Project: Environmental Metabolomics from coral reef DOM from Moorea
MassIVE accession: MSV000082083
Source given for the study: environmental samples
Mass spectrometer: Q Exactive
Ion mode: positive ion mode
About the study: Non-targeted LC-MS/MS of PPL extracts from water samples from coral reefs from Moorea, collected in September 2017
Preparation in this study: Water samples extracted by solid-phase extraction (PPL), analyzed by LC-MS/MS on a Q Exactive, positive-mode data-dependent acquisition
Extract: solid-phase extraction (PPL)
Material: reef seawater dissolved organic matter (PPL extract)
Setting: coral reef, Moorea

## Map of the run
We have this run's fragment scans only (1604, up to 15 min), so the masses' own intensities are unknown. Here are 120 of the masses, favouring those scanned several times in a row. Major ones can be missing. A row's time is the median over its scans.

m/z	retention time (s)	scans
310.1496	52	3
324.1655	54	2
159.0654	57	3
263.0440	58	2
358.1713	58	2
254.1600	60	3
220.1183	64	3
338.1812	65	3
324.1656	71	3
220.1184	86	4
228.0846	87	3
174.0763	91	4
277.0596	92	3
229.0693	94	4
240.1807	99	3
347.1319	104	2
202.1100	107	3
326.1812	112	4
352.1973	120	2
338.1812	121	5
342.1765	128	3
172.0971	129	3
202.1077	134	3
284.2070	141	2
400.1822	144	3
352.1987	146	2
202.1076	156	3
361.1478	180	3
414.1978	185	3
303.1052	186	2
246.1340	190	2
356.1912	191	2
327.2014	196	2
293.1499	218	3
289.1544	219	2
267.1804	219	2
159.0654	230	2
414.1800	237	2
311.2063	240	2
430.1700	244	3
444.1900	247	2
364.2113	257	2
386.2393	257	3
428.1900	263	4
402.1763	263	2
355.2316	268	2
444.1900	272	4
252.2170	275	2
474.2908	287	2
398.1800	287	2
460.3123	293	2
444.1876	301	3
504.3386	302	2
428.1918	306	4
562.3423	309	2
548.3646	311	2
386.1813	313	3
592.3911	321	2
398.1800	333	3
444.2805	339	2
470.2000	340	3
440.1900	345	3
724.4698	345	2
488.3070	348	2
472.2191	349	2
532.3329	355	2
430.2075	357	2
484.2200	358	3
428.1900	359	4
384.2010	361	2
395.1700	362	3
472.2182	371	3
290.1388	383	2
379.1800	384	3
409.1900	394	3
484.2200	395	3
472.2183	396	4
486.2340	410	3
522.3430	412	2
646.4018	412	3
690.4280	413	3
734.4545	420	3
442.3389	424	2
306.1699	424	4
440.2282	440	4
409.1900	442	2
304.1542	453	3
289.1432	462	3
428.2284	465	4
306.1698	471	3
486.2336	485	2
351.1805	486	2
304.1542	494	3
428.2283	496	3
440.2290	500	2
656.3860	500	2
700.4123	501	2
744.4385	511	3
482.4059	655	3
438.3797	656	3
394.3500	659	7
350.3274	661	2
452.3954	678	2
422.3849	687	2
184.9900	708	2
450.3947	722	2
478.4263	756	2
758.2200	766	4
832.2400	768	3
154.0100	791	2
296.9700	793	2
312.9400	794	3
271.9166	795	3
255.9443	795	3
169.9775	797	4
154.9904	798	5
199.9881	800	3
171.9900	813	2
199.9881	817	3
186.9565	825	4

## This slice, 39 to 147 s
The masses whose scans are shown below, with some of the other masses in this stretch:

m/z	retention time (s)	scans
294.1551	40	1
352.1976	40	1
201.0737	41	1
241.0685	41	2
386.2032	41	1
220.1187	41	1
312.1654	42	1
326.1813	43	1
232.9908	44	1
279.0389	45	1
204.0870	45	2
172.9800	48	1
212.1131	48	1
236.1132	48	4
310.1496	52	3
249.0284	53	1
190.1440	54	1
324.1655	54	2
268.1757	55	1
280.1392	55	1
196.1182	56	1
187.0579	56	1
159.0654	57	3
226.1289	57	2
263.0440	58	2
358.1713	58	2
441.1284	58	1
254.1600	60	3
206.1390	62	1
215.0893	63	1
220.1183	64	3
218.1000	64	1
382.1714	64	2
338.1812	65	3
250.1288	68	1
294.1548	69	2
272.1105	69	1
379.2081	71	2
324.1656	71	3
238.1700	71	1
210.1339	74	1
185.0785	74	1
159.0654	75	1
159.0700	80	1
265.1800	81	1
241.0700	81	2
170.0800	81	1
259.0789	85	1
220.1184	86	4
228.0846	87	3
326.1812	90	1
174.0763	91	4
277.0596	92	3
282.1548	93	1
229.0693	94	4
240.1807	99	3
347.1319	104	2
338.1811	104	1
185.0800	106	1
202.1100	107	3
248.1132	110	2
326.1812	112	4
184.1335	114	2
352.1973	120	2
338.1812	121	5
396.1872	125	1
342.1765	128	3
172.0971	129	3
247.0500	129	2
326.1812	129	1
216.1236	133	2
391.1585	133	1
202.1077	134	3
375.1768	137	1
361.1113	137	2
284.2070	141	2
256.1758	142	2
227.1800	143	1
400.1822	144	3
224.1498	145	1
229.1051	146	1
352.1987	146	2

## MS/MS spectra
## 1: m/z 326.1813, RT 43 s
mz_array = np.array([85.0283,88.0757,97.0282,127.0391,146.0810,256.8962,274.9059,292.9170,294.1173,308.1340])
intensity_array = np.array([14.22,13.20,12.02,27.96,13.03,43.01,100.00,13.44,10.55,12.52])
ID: Ion formula probably C13H28NO8+. The call may need more than this one scan.

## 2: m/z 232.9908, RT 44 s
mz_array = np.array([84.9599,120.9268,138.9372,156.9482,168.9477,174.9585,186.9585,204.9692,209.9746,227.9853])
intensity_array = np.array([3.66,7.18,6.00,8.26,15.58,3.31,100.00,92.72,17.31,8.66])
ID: Likely inorganic or metal-containing ion.

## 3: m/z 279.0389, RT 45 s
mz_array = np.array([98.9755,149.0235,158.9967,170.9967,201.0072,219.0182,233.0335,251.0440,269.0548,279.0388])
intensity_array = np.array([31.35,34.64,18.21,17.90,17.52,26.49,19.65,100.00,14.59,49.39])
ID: Reads as calcium adduct ion (CaC8H15O8+).

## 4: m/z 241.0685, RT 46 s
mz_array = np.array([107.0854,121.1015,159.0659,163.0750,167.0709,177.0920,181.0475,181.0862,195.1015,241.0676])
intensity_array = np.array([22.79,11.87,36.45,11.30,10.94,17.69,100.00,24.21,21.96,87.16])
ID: Likely triacetin, CC(=O)OCC(COC(C)=O)OC(C)=O or a close isomer (C9H14O6, [M+Na]+).
Assigned peaks: 159.0659 C7H11O4+ (C2H3NaO2 lost); 167.0709 C9H11O3+; 181.0475 C7H10NaO4+ (C2H4O2 lost); 241.0676 precursor
Chance of each structure for C9H14O6 [M+Na]+: triacetin, CC(=O)OCC(COC(C)=O)OC(C)=O 0.34; not listed 0.66

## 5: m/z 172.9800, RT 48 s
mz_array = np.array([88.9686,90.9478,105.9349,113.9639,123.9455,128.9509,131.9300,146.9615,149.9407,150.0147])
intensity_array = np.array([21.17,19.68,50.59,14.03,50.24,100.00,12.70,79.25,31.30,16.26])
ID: Likely inorganic or metal-containing ion.

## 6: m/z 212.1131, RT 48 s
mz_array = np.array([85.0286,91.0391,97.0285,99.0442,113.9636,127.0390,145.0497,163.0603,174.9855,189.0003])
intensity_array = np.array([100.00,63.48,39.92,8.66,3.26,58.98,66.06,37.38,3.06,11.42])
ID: [M+NH4]+ of C7H14O6; a weak lead is Methyl beta-galactoside, COC1OC(CO)C(O)C(O)C1O or something close to it.
Assigned peaks: 85.0286 C4H5O2+; 91.0391 C3H7O3+ (C4H11NO3 lost); 97.0285 C5H5O2+; 99.0442 C5H7O2+; 127.0390 C6H7O3+; 145.0497 C6H9O4+; 163.0603 C6H11O5+

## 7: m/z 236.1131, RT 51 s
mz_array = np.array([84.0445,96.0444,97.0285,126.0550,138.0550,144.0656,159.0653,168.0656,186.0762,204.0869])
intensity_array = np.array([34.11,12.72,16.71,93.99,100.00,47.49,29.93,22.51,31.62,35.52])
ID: Likely Methyl 2-acetamido-2-deoxy-glucopyranoside, COC1OC(CO)C(O)C(O)C1NC(C)=O or a close isomer (C9H17NO6, [M+H]+).
Assigned peaks: 84.0445 C4H6NO+ (C5H12O5 lost); 96.0444 C5H6NO+; 97.0285 C5H5O2+; 126.0550 C6H8NO2+; 138.0550 C7H8NO2+; 144.0656 C6H10NO3+ (C3H8O3 lost); 159.0653 C7H11O4+ (C2H7NO2 lost); 168.0656 C8H10NO3+; 186.0762 C8H12NO4+; 204.0869 C8H14NO5+ (CH4O lost)

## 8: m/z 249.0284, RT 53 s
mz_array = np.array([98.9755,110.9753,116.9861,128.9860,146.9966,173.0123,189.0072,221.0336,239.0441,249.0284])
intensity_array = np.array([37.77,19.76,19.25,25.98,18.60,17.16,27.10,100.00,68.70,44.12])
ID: Reads as calcium adduct ion (CaC7H13O7+).

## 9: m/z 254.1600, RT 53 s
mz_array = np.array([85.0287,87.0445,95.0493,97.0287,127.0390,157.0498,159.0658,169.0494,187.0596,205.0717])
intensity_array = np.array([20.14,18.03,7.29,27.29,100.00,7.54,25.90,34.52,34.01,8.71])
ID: Ion formula probably C10H24NO6+. The call may need more than this one scan.
Assigned peaks: 85.0287 C4H5O2+; 87.0445 C4H7O2+; 95.0493 C6H7O+; 97.0287 C5H5O2+; 127.0390 C6H7O3+; 159.0658 C7H11O4+
Chance of each structure for C10H20O6 [M+NH4]+: 2-[2-(2-methoxyethoxy)ethoxy]ethyl 2-methoxyacetate, COCCOCCOCCOC(=O)COC 0.10; methyl 2-[2-[2-(2-methoxyethoxy)ethoxy]ethoxy]acetate, COCCOCCOCCOCC(=O)OC 0.08; COCCOCCOCCOC(=O)C(C)O (in silico) 0.08; not listed 0.74

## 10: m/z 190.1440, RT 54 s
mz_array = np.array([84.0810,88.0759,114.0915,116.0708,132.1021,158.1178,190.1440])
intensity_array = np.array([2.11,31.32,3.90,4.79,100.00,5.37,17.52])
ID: Ion formula C9H20NO3+; adduct and structure open.
Assigned peaks: 88.0759 C4H10NO+ (C5H10O2 lost); 116.0708 C5H10NO2+ (C4H10O lost); 132.1021 C6H14NO2+ (C3H6O lost); 158.1178 C8H16NO2+ (CH4O lost); 190.1440 precursor

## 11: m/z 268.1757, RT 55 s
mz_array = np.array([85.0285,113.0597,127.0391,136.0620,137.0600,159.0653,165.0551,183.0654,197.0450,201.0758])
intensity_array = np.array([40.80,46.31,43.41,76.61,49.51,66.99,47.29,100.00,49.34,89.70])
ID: Ion formula probably C11H26NO6+. The call may need more than this one scan. Much of the strong signal is not assigned to this ion.

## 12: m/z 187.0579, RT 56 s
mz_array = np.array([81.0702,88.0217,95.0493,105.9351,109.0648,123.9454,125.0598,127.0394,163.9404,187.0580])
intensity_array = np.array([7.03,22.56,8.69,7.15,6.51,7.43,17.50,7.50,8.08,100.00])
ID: Likely formula C6H12O5 ([M+Na]+, ion C6H12NaO5+).

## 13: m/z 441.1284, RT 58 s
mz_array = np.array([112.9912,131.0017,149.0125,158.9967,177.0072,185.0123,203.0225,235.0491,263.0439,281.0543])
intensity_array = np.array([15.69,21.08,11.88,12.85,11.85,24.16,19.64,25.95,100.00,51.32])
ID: Likely metal adduct ion.

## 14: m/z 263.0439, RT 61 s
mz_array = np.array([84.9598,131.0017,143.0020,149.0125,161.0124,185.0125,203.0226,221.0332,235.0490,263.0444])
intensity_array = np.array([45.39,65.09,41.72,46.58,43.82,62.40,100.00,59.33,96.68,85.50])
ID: Likely metal adduct ion.

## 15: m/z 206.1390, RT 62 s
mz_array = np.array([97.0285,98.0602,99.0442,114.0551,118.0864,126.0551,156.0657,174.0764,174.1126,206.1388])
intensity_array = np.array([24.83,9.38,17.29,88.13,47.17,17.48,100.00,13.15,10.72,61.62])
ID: Ion formula C9H20NO4+; adduct and structure open. Much of the strong signal is not assigned to this ion.

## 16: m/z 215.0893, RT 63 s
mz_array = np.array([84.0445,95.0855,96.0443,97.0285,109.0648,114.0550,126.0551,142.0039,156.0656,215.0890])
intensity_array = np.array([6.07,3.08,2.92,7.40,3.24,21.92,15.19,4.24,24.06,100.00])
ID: Ion formula probably C8H16NaO5+. A better scan would help confirm this.

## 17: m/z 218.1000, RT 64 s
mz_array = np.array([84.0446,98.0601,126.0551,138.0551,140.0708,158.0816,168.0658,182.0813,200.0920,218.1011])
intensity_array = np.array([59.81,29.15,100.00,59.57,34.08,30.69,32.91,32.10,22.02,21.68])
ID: Likely formula C9H15NO5 ([M+H]+, ion C9H16NO5+).
Assigned peaks: 84.0446 C4H6NO+ (C5H10O4 lost); 98.0601 C5H8NO+ (C4H8O4 lost); 126.0551 C6H8NO2+ (C3H8O3 lost); 138.0551 C7H8NO2+; 140.0708 C7H10NO2+ (C2H6O3 lost); 158.0816 C7H12NO3+ (C2H4O2 lost); 168.0658 C8H10NO3+; 182.0813 C9H12NO3+ (2 H2O lost); 200.0920 C9H14NO4+ (H2O lost); 218.1011 precursor

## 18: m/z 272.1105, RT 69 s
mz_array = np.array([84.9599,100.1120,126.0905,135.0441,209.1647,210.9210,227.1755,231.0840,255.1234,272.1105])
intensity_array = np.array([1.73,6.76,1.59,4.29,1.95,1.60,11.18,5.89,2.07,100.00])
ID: Ion formula C10H19NNaO6+; adduct and structure open. Another ion of the same compound would help confirm this.

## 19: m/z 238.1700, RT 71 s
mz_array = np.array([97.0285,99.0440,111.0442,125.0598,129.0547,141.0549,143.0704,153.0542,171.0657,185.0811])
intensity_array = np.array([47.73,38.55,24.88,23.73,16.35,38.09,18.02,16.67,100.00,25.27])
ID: No annotation.

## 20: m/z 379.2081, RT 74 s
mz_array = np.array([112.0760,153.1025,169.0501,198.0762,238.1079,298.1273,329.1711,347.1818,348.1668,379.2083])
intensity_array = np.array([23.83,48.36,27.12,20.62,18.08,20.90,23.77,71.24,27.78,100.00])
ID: Ion formula C16H31N2O8+; adduct and structure open. Another ion of the same compound would help confirm this.
Assigned peaks: 112.0760 C6H10NO+; 153.1025 C8H13N2O+; 169.0501 C8H9O4+; 198.0762 C9H12NO4+; 329.1711 C15H25N2O6+; 347.1818 C15H27N2O7+ (CH4O lost); 379.2083 precursor

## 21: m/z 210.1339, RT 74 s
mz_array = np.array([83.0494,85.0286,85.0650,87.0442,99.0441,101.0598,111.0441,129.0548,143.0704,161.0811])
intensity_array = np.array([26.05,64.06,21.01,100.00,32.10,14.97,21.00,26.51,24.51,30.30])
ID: Likely formula C8H16O5 ([M+NH4]+, ion C8H20NO5+).
Assigned peaks: 83.0494 C5H7O+; 85.0286 C4H5O2+; 85.0650 C5H9O+; 87.0442 C4H7O2+; 99.0441 C5H7O2+; 101.0598 C5H9O2+; 111.0441 C6H7O2+; 129.0548 C6H9O3+; 143.0704 C7H11O3+; 161.0811 C7H13O4+

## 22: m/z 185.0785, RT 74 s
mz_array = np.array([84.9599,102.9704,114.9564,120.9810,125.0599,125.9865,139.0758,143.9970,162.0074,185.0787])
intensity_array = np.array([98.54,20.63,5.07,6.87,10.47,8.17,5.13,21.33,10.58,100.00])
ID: Ion formula probably C7H14NaO4+. The call may need more than this one scan. Much of the strong signal is not assigned to this ion.

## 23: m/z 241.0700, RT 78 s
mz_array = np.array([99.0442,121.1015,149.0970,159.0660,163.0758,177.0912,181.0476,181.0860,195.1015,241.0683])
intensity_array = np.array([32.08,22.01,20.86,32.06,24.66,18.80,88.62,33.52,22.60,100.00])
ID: Small ions: 99.0442 C5H7O2+.

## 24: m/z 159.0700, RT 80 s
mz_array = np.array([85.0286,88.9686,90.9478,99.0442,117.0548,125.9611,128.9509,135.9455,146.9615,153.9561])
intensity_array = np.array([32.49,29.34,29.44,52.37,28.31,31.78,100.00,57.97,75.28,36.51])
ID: Likely inorganic or metal-containing ion. A better scan would help confirm this.

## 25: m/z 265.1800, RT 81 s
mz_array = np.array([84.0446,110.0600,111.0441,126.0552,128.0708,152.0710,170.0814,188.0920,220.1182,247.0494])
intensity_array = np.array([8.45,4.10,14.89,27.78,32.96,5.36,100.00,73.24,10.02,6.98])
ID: Small ions: 111.0441 C6H7O2+.

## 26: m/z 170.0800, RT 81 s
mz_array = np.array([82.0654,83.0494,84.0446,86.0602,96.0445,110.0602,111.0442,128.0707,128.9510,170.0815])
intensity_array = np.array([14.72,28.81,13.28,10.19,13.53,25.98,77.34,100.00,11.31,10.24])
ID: Ion formula C8H12NO3+; adduct and structure open.
Assigned peaks: 82.0654 C5H8N+ (C3H4O3 lost); 83.0494 C5H7O+ (C3H5NO2 lost); 84.0446 C4H6NO+ (C4H6O2 lost); 86.0602 C4H8NO+ (C4H4O2 lost); 96.0445 C5H6NO+ (C3H6O2 lost); 110.0602 C6H8NO+ (C2H4O2 lost); 111.0442 C6H7O2+ (C2H5NO lost); 128.0707 C6H10NO2+ (C2H2O lost); 170.0815 precursor

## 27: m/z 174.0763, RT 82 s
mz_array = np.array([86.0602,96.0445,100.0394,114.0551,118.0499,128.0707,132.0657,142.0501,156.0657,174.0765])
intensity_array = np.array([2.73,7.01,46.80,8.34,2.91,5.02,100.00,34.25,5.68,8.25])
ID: Likely formula C7H11NO4 ([M+H]+, ion C7H12NO4+).
Assigned peaks: 96.0445 C5H6NO+ (C2H6O3 lost); 100.0394 C4H6NO2+ (C3H6O2 lost); 114.0551 C5H8NO2+ (C2H4O2 lost); 128.0707 C6H10NO2+ (CH2O2 lost); 132.0657 C5H10NO3+ (C2H2O lost); 142.0501 C6H8NO3+ (CH4O lost); 156.0657 C7H10NO3+ (H2O lost); 174.0765 precursor

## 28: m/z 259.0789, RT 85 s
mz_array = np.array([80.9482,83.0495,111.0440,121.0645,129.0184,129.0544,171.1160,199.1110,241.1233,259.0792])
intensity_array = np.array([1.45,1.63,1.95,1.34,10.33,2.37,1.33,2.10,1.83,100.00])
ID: Ion formula C9H16NaO7+; adduct and structure open. Another ion of the same compound would help confirm this.
Assigned peaks: 83.0495 C5H7O+ (C4H9NaO6 lost); 111.0440 C6H7O2+; 121.0645 C8H9O+; 129.0184 C5H5O4+; 129.0544 C6H9O3+ (C3H7NaO4 lost); 259.0792 precursor

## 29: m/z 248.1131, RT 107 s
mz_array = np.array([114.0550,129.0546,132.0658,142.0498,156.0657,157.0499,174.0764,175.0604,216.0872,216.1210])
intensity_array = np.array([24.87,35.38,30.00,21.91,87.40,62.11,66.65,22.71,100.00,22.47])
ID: Likely formula C10H17NO6 ([M+H]+, ion C10H18NO6+).
Assigned peaks: 114.0550 C5H8NO2+ (C5H10O4 lost); 129.0546 C6H9O3+ (C4H9NO3 lost); 132.0658 C5H10NO3+ (C5H8O3 lost); 142.0498 C6H8NO3+ (C4H10O3 lost); 156.0657 C7H10NO3+ (C3H8O3 lost); 157.0499 C7H9O4+ (C3H9NO2 lost); 174.0764 C7H12NO4+ (C3H6O2 lost); 175.0604 C7H11O5+ (C3H7NO lost); 216.0872 C9H14NO5+ (CH4O lost)

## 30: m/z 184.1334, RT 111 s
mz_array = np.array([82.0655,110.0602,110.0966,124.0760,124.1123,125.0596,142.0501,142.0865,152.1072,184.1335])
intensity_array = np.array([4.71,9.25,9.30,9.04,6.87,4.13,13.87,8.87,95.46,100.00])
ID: Ion formula C10H18NO2+; adduct and structure open.
Assigned peaks: 82.0655 C5H8N+ (C5H10O2 lost); 110.0602 C6H8NO+ (C4H10O lost); 110.0966 C7H12N+ (C3H6O2 lost); 124.0760 C7H10NO+ (C3H8O lost); 124.1123 C8H14N+ (C2H4O2 lost); 125.0596 C7H9O2+ (C3H9N lost); 142.0865 C7H12NO2+ (C3H6 lost); 152.1072 C9H14NO+ (CH4O lost); 184.1335 precursor

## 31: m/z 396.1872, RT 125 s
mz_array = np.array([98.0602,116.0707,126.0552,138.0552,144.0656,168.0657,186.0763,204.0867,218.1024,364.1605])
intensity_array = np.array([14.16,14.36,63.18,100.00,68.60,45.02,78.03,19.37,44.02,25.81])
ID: Likely formula C16H29NO10 ([M+H]+, ion C16H30NO10+).
Assigned peaks: 98.0602 C5H8NO+; 116.0707 C5H10NO2+; 126.0552 C6H8NO2+; 138.0552 C7H8NO2+; 144.0656 C6H10NO3+; 168.0657 C8H10NO3+; 186.0763 C8H12NO4+; 204.0867 C8H14NO5+ (C8H16O5 lost); 218.1024 C9H16NO5+ (C7H14O5 lost); 364.1605 C15H26NO9+ (CH4O lost)

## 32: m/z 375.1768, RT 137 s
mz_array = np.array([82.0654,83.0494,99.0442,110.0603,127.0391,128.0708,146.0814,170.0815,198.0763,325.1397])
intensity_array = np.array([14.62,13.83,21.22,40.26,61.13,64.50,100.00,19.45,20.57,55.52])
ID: Likely formula C16H26N2O8 ([M+H]+, ion C16H27N2O8+).
Assigned peaks: 82.0654 C5H8N+; 83.0494 C5H7O+; 99.0442 C5H7O2+; 110.0603 C6H8NO+; 127.0391 C6H7O3+; 128.0708 C6H10NO2+; 146.0814 C6H12NO3+; 170.0815 C8H12NO3+; 198.0763 C9H12NO4+ (C7H15NO4 lost); 325.1397 C15H21N2O6+

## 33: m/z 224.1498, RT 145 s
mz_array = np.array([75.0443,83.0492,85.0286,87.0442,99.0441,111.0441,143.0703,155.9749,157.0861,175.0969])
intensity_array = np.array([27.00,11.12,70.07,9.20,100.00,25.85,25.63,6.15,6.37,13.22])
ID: Likely formula C9H18O5 ([M+NH4]+, ion C9H22NO5+). Class: Organooxygen compounds.
Assigned peaks: 75.0443 C3H7O2+ (C6H15NO3 lost); 83.0492 C5H7O+; 85.0286 C4H5O2+; 87.0442 C4H7O2+; 99.0441 C5H7O2+; 111.0441 C6H7O2+; 143.0703 C7H11O3+; 157.0861 C8H13O3+; 175.0969 C8H15O4+

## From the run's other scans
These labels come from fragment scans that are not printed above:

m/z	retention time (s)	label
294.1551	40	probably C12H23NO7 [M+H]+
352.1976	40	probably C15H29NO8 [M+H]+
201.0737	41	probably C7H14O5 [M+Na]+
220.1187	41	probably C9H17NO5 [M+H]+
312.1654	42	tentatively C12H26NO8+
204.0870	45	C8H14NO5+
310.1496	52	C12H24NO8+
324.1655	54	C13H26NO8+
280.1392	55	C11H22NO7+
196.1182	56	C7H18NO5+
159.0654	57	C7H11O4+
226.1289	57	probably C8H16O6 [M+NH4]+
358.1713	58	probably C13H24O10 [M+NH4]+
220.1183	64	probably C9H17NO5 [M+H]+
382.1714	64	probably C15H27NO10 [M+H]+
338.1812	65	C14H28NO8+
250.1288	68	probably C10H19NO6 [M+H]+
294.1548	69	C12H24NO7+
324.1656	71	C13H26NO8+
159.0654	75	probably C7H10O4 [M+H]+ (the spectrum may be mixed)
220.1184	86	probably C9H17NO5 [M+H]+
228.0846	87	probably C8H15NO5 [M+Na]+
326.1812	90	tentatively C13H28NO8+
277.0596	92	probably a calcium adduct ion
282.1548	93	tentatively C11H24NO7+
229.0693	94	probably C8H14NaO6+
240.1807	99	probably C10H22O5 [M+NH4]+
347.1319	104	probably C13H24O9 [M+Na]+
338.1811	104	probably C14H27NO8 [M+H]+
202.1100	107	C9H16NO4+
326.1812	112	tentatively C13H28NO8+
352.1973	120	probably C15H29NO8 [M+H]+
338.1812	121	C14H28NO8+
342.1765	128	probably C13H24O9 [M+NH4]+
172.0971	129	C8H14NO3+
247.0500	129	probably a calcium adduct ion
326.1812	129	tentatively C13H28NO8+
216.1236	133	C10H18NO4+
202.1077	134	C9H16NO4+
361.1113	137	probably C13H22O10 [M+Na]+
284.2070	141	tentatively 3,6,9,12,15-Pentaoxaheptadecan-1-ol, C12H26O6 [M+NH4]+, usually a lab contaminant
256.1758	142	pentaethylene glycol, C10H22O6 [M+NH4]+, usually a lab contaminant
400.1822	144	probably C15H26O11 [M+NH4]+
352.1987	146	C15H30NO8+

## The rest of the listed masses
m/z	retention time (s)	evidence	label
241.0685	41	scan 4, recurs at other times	likely triacetin or an isomer, C9H14O6 [M+Na]+ (perhaps background, or a peak's tail)
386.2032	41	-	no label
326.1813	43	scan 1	tentatively C13H28NO8+
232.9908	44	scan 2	probably an inorganic or metal-containing ion
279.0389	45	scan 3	probably a calcium adduct ion
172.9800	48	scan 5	probably an inorganic or metal-containing ion
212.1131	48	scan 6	tentatively Methyl beta-galactoside or an isomer, C7H14O6 [M+NH4]+
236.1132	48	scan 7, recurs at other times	likely Methyl 2-acetamido-2-deoxy-glucopyranoside or an isomer, C9H17NO6 [M+H]+ (perhaps background, or a peak's tail)
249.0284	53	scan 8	probably a calcium adduct ion
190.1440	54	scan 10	C9H20NO3+
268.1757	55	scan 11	tentatively C11H26NO6+ (the spectrum may be mixed)
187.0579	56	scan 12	probably C6H12O5 [M+Na]+
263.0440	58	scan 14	probably a metal adduct ion
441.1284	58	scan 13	probably a metal adduct ion
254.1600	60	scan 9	tentatively C10H24NO6+
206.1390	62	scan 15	probably C9H20NO4+ (the spectrum may be mixed)
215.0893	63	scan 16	tentatively C8H16NaO5+
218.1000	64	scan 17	probably C9H15NO5 [M+H]+
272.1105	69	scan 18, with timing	probably [M+Na]+ of the molecule that gives 250.1288 (C10H19NO6)
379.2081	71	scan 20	probably C16H31N2O8+
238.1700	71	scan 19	no label
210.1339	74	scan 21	probably C8H16O5 [M+NH4]+
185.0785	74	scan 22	tentatively C7H14NaO4+ (the spectrum may be mixed)
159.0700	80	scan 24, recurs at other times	probably an inorganic or metal-containing ion (perhaps background, or a peak's tail)
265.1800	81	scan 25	no label
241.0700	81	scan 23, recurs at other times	no label (perhaps background, or a peak's tail)
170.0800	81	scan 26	C8H12NO3+
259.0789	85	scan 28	probably C9H16NaO7+
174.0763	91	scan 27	probably C7H11NO4 [M+H]+
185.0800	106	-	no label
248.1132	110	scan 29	probably C10H17NO6 [M+H]+
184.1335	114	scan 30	C10H18NO2+
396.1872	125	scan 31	probably C16H29NO10 [M+H]+
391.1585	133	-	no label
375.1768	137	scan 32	probably C16H26N2O8 [M+H]+
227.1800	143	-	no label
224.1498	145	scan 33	probably C9H18O5 [M+NH4]+
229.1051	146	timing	probably [M+Na]+ of the molecule that gives 224.1498 (C9H18O5)

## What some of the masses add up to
- At 68 s, 2 masses probably come from one molecule, C10H19NO6: 250.1288 [M+H]+ and 272.1105 [M+Na]+.
- At 145 s, 2 masses probably come from one molecule, C9H18O5: 224.1498 [M+NH4]+ and 229.1051 [M+Na]+.